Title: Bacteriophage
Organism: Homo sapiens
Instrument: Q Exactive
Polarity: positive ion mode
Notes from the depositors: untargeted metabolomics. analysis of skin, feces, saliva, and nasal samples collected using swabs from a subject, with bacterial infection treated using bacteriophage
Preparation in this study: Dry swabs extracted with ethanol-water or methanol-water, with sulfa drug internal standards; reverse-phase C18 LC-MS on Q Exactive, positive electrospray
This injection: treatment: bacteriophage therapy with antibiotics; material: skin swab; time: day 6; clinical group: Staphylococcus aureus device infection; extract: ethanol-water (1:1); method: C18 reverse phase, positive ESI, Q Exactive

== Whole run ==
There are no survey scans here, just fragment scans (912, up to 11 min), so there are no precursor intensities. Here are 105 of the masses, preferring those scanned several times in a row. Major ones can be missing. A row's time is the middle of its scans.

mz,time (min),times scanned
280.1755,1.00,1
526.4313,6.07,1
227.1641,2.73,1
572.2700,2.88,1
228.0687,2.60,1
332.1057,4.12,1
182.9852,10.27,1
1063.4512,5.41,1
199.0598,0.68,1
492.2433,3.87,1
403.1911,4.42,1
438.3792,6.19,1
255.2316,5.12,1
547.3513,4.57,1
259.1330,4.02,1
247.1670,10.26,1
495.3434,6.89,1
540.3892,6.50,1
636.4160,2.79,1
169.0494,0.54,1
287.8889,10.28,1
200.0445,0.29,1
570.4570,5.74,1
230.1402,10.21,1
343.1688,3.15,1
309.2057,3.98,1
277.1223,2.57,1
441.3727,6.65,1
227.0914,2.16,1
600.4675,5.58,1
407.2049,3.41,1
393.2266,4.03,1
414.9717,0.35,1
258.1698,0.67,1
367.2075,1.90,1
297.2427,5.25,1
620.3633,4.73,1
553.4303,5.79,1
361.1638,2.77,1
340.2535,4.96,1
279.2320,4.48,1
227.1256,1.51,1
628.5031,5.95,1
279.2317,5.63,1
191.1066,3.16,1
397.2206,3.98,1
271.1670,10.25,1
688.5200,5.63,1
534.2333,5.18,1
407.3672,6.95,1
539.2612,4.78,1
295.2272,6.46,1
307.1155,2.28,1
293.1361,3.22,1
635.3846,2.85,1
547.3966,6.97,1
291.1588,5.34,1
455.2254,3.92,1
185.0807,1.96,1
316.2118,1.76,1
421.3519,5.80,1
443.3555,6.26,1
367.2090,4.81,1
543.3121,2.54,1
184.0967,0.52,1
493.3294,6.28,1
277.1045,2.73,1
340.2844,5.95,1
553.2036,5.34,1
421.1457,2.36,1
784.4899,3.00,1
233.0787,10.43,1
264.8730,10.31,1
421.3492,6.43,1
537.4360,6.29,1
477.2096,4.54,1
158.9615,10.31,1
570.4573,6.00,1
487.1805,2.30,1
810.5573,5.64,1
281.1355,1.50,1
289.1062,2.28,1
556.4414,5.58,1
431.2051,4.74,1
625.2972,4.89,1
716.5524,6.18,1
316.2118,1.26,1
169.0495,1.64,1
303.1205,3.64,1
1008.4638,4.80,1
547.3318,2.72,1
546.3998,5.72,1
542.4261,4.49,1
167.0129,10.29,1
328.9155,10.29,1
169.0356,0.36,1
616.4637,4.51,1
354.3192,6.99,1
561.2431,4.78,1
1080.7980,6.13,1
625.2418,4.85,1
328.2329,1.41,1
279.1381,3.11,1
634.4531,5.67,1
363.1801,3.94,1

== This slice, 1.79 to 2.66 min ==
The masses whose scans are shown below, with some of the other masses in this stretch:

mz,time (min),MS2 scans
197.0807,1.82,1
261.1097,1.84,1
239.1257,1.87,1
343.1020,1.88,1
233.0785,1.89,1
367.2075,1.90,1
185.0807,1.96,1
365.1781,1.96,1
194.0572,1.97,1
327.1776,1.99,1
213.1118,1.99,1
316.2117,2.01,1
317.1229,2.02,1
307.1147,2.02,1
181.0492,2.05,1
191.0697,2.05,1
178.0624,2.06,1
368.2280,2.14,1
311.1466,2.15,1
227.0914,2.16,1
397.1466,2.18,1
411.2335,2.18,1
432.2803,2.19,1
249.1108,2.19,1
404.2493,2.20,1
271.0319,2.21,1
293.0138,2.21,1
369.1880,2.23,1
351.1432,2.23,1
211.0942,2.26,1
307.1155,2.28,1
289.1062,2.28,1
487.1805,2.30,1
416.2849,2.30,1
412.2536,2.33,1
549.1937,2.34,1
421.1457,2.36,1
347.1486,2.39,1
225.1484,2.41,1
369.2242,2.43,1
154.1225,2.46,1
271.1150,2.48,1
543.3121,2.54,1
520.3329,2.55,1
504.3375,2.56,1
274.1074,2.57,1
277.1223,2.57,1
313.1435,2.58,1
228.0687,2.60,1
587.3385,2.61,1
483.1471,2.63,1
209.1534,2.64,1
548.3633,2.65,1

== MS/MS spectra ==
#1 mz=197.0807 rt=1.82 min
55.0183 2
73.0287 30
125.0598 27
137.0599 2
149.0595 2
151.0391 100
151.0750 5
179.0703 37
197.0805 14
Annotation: Tentatively beta-Hydroxypropiovanillone, COc1cc(C(=O)CCO)ccc1O (C10H12O4, [M+H]+). Estimated probability 0.58.
Ranked candidates for C10H12O4 [M+H]+: beta-Hydroxypropiovanillone, COc1cc(C(=O)CCO)ccc1O, p=58% | 3-hydroxy-1-(3-hydroxy-4-methoxyphenyl)propan-1-one, COc1ccc(C(=O)CCO)cc1O, p=3% | other, p=39%
Assigned peaks: 73.0287 = C3H5O2+ loss of C7H8O2 | 125.0598 = C7H9O2+ loss of C3H4O2 | 151.0391 = C8H7O3+ loss of C2H6O | 151.0750 = C9H11O2+ loss of CH2O2 | 179.0703 = C10H11O3+ loss of H2O | 197.0805 = precursor

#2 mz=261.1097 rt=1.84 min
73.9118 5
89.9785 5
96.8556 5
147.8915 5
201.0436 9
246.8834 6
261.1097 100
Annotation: Tentative composition C13H18NaO4+. Another ion of the same compound would help confirm this.

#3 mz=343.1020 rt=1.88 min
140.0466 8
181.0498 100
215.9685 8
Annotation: Tentative composition C15H19O9+. Estimated probability 0.50.
Assigned peaks: 181.0498 = C9H9O4+ loss of C6H10O5

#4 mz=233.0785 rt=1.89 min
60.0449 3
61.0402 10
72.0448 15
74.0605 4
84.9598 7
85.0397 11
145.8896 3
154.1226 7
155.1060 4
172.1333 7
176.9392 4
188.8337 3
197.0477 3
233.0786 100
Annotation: Reads as inorganic or metal-containing ion. This scan alone may not settle the call. Estimated probability 0.78.

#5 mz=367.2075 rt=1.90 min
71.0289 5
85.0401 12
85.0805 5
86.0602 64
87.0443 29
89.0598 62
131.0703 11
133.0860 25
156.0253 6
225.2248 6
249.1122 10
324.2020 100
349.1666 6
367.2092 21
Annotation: Mass differences fit HNCO to 324.2020. Candidate ion formulas, none certain: C15H31N2O8+, score 0.58. Under C15H31N2O8+: assigned product ions: 324.2020 C14H30NO7+, 249.1122 C14H17O4+, 133.0860 C6H13O3+, 131.0703 C6H11O3+, 89.0598 C4H9O2+, 87.0443 C4H7O2+, 86.0602 C4H8NO+, 85.0401 C3H5N2O+.

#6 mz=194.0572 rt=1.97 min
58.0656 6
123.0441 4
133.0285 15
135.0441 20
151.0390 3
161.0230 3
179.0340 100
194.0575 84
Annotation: Probably not a sample metabolite as such: calcium adduct ion, CaC4H14N2O4+. Estimated probability 0.63.

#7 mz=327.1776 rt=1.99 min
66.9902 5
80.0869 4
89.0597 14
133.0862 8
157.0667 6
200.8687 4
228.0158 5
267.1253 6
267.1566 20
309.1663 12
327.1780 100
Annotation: Ion formula C15H28NaO6+; adduct and structure open. This scan alone may not settle the call. Estimated probability 0.93.
Assigned peaks: 89.0597 = C4H9O2+ | 133.0862 = C6H13O3+ loss of C9H15NaO3 | 267.1566 = C13H24NaO4+ loss of C2H4O2 | 309.1663 = C15H26NaO5+ loss of H2O | 327.1780 = precursor

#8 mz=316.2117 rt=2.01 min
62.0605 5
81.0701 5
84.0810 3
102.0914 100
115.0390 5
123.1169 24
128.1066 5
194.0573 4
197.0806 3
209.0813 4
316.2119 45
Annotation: Ion C16H30NO5+, likely [M+H]+ of C16H29NO5; structure open. Estimated probability 0.89.
Ranked candidates for C16H29NO5 [M+H]+: COC(=O)CCC(=O)OCCN1C(C)(C)CC(O)CC1(C)C, p=11% | CC1(C)CC(OC(=O)CCCC(=O)O)CC(C)(C)N1CCO (in silico), p=3% | COC(=O)CCC(=O)OC1CC(C)(C)N(CCO)C(C)(C)C1 (in silico), p=3% | other, p=83%
Assigned peaks: 62.0605 = C2H8NO+ | 81.0701 = C6H9+ | 102.0914 = C5H12NO+ | 115.0390 = C5H7O3+ | 123.1169 = C9H15+ loss of C7H15NO5 | 128.1066 = C7H14NO+ loss of C9H16O4 | 316.2119 = precursor

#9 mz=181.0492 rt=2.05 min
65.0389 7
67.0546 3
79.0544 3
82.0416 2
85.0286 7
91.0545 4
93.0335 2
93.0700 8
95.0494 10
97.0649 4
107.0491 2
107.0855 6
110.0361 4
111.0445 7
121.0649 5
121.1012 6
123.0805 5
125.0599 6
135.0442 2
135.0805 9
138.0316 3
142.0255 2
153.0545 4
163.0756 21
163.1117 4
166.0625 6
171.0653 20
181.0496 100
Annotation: Ion formula C9H9O4+; adduct and structure open. Estimated probability 1.00.
Assigned peaks: 65.0389 = C5H5+ loss of C4H4O4 | 67.0546 = C5H7+ loss of C4H2O4 | 79.0544 = C6H7+ loss of C3H2O4 | 85.0286 = C4H5O2+ loss of C5H4O2 | 91.0545 = C7H7+ loss of C2H2O4 | 93.0335 = C6H5O+ loss of C3H4O3 | 93.0700 = C7H9+ loss of C2O4 | 95.0494 = C6H7O+ loss of C3H2O3 | 97.0649 = C6H9O+ loss of C3O3 | 107.0491 = C7H7O+ loss of C2H2O3 | 110.0361 = C6H6O2+• | 111.0445 = C6H7O2+ loss of C3H2O2 | 125.0599 = C7H9O2+ loss of C2O2 | 135.0442 = C8H7O2+ loss of CH2O2 | 138.0316 = C7H6O3+• | 153.0545 = C8H9O3+ loss of CO | 181.0496 = precursor

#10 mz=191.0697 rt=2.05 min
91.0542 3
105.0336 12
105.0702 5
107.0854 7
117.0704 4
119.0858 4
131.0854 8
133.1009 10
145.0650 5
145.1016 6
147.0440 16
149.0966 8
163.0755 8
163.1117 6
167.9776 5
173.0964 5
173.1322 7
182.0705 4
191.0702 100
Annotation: Ion formula C11H11O3+; adduct and structure open. This scan alone may not settle the call. Estimated probability 0.93.
Assigned peaks: 91.0542 = C7H7+ loss of C4H4O3 | 105.0336 = C7H5O+ loss of C4H6O2 | 105.0702 = C8H9+ loss of C3H2O3 | 107.0854 = C8H11+ loss of C3O3 | 117.0704 = C9H9+ loss of C2H2O3 | 119.0858 = C9H11+ loss of C2O3 | 145.0650 = C10H9O+ loss of CH2O2 | 147.0440 = C9H7O2+ loss of C2H4O | 163.0755 = C10H11O2+ loss of CO | 191.0702 = precursor

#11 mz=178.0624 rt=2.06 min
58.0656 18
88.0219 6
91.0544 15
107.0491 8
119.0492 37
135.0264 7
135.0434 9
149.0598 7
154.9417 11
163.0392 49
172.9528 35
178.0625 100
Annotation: Probably not a sample metabolite as such: calcium adduct ion, CaC4H14N2O3+. Estimated probability 0.57.

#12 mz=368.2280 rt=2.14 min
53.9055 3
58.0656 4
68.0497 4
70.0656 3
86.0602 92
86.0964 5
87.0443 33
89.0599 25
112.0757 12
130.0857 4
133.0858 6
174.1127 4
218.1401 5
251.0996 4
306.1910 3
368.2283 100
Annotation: Tentative composition C16H34NO8+. Estimated probability 0.64.
Ranked candidates for C16H33NO8 [M+H]+: NCCCC(=O)OCCOCCOCCOCCOCCOCCO, p=23% | CC(=O)NCCOCCOCCOCCOCCOCCOCCO (in silico), p=5% | other, p=72%
Assigned peaks: 58.0656 = C3H8N+ | 86.0602 = C4H8NO+ | 86.0964 = C5H12N+ | 87.0443 = C4H7O2+ | 89.0599 = C4H9O2+ | 112.0757 = C6H10NO+ | 130.0857 = C6H12NO2+ | 133.0858 = C6H13O3+ | 368.2283 = precursor

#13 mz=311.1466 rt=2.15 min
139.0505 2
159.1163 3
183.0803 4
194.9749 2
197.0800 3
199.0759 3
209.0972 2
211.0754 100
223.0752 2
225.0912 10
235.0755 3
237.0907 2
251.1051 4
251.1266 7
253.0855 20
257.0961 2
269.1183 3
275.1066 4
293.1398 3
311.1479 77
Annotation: Ion formula C14H24NaO6+; adduct and structure open. This scan alone may not settle the call. Much of the strong signal is not assigned to this ion.

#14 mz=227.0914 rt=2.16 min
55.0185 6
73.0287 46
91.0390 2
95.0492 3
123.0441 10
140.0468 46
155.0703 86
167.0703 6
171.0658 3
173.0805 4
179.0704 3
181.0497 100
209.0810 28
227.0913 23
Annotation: Likely COc1cc(C(=O)CCO)cc(OC)c1O (C11H14O5, [M+H]+). Estimated probability 0.73. Class: Organooxygen compounds.
Ranked candidates for C11H14O5 [M+H]+: COc1cc(C(=O)CCO)cc(OC)c1O, p=73% | other, p=27%
Assigned peaks: 55.0185 = C3H3O+ loss of C8H12O4 | 73.0287 = C3H5O2+ loss of C8H10O3 | 123.0441 = C7H7O2+ loss of C4H8O3 | 140.0468 = C7H8O3+• | 155.0703 = C8H11O3+ loss of C3H4O2 | 167.0703 = C9H11O3+ loss of C2H4O2 | 181.0497 = C9H9O4+ loss of C2H6O | 209.0810 = C11H13O4+ loss of H2O | 227.0913 = precursor

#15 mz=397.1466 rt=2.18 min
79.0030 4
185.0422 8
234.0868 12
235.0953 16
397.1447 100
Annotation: Ion formula C17H26NaO9+; adduct and structure open. Estimated probability 1.00.
Assigned peaks: 185.0422 = C6H10NaO5+ | 234.0868 = C11H15NaO4+• | 397.1447 = precursor

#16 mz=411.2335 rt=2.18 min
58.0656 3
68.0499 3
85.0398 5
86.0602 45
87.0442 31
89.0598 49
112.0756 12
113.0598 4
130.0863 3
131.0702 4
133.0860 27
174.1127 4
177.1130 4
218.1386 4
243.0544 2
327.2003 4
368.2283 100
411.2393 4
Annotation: Mass differences fit HNCO to 368.2283. Candidate ion formulas, none certain: C17H35N2O9+, score 0.58. Under C17H35N2O9+: peaks explained: 368.2283 C16H34NO8+, 327.2003 C14H31O8+, 133.0860 C6H13O3+, 112.0756 C6H10NO+, 89.0598 C4H9O2+, 87.0442 C4H7O2+, 86.0602 C4H8NO+, 85.0398 C3H5N2O+.

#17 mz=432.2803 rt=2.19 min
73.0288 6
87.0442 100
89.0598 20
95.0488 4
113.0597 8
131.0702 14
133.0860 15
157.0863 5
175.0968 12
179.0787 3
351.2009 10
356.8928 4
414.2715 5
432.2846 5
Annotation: Likely Nonaethylene glycol, OCCOCCOCCOCCOCCOCCOCCOCCOCCO (C18H38O10, [M+NH4]+). Estimated probability 0.78.
Ranked candidates for C18H38O10 [M+NH4]+: Nonaethylene glycol, OCCOCCOCCOCCOCCOCCOCCOCCOCCO, p=78% | other, p=22%
Assigned peaks: 73.0288 = C3H5O2+ | 87.0442 = C4H7O2+ | 89.0598 = C4H9O2+ | 95.0488 = C6H7O+ | 113.0597 = C6H9O2+ | 131.0702 = C6H11O3+ | 133.0860 = C6H13O3+ | 157.0863 = C8H13O3+ | 175.0968 = C8H15O4+ | 351.2009 = C16H31O8+ | 414.2715 = C18H40NO9+ loss of H2O | 432.2846 = precursor

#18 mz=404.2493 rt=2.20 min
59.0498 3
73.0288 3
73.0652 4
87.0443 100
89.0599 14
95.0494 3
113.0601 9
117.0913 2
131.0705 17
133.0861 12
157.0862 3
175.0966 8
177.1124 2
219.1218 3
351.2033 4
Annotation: Tentative composition C16H38NO10+. Another ion of the same compound would help confirm this. Estimated probability 0.90.
Assigned peaks: 87.0443 = C4H7O2+ | 89.0599 = C4H9O2+ | 113.0601 = C6H9O2+ | 131.0705 = C6H11O3+ | 133.0861 = C6H13O3+ | 175.0966 = C8H15O4+

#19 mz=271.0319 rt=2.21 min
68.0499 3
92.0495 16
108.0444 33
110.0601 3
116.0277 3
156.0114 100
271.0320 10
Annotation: Neutral formula C9H10N4O2S2 ([M+H]+); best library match sulfamethizole, SMILES Cc1nnc(NS(=O)(=O)c2ccc(N)cc2)s1.
Assigned peaks: 92.0495 = C6H6N+ loss of C3H5N3O2S2 | 108.0444 = C6H6NO+ loss of C3H5N3OS2 | 110.0601 = C6H8NO+ loss of C3H3N3OS2 | 116.0277 = C3H6N3S+ loss of C6H5NO2S | 156.0114 = C6H6NO2S+ loss of C3H5N3S | 271.0320 = precursor

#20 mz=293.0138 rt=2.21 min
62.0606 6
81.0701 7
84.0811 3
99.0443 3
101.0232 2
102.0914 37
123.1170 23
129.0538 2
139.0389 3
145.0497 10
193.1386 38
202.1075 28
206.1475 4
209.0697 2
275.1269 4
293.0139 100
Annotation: Elutes with scan 19, and the two masses fit one molecule, C9H10N4O2S2, as [M+H]+ there and [M+Na]+ here. That would make the ion C9H10N4NaO2S2+.

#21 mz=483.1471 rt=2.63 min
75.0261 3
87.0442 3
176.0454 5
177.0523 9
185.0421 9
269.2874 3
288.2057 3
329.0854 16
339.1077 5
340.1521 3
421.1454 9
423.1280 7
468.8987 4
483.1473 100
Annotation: Ion C20H28NaO12+, likely [M+Na]+ of C20H28O12; structure open. Estimated probability 0.91.
Ranked candidates for C20H28O12 [M+Na]+: COc1ccc(OC2OC(COC(=O)CC(C)(O)CC(=O)O)C(O)C(O)C2O)cc1OC, p=18% | other, p=82%
Assigned peaks: 87.0442 = C4H7O2+ | 176.0454 = C8H9NaO3+• | 177.0523 = C8H10NaO3+ | 185.0421 = C6H10NaO5+ | 329.0854 = C12H18NaO9+ loss of C8H10O3 | 339.1077 = C16H19O8+ loss of C4H9NaO4 | 340.1521 = C17H24O7+• | 421.1454 = C19H26NaO9+ loss of CH2O3 | 483.1473 = precursor

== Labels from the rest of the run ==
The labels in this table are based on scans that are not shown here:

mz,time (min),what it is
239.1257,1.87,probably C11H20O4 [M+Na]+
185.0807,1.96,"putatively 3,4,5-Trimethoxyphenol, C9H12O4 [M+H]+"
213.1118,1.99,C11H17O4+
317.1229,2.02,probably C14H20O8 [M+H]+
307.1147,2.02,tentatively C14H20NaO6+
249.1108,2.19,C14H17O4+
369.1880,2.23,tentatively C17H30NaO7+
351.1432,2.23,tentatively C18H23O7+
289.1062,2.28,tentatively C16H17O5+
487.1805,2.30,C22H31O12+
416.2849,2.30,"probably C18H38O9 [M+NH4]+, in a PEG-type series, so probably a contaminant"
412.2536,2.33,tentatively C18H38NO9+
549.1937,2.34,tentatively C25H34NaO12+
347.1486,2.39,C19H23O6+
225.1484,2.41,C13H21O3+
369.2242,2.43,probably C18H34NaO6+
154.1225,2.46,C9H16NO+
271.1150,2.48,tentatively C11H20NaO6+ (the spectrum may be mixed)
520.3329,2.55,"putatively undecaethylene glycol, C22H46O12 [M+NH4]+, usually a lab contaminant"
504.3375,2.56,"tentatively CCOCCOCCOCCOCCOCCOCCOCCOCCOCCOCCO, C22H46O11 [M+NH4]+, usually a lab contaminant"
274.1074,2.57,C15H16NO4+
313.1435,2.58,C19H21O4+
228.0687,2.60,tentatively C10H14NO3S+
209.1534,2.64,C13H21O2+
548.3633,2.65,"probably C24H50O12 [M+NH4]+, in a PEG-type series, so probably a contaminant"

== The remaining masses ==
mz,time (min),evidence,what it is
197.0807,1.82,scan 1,"tentatively beta-Hydroxypropiovanillone, C10H12O4 [M+H]+"
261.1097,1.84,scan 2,tentatively C13H18NaO4+
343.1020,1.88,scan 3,tentatively C15H19O9+
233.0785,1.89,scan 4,probably an inorganic or metal-containing ion
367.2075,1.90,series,"likely a PEG-type polymer or detergent, one of a series with steps of C2H4O"
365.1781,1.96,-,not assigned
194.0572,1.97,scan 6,probably a calcium adduct ion
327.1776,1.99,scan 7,probably C15H28NaO6+
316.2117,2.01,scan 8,probably C16H29NO5 [M+H]+
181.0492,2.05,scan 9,C9H9O4+
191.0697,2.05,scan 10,probably C11H11O3+
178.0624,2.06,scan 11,probably a calcium adduct ion
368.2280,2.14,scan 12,tentatively C16H34NO8+
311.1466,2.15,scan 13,probably C14H24NaO6+ (the spectrum may be mixed)
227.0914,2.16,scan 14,"likely COc1cc(C(=O)CCO)cc(OC)c1O, C11H14O5 [M+H]+"
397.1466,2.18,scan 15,C17H26NaO9+
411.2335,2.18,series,"likely a PEG-type polymer or detergent, one of a series with steps of C2H4O"
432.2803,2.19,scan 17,"likely Nonaethylene glycol, C18H38O10 [M+NH4]+, usually a lab contaminant"
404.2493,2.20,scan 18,"tentatively C16H38NO10+, in a PEG-type series, so probably a contaminant"
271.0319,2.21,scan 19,"putatively sulfamethizole, C9H10N4O2S2 [M+H]+, often an added standard"
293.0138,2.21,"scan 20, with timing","probably [M+Na]+ of the molecule that gives 271.0319 (putatively sulfamethizole), often an added standard"
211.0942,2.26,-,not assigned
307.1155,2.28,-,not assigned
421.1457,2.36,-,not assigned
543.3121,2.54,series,"likely a PEG-type polymer or detergent, one of a series with steps of C2H4O"
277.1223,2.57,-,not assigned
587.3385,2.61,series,"likely a PEG-type polymer or detergent, one of a series with steps of C2H4O"
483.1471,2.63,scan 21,probably C20H28O12 [M+Na]+

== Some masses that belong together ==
- At 2.21 min, 2 masses probably come from one molecule, putatively sulfamethizole (C9H10N4O2S2), often an added standard: 271.0319 [M+H]+ and 293.0138 [M+Na]+.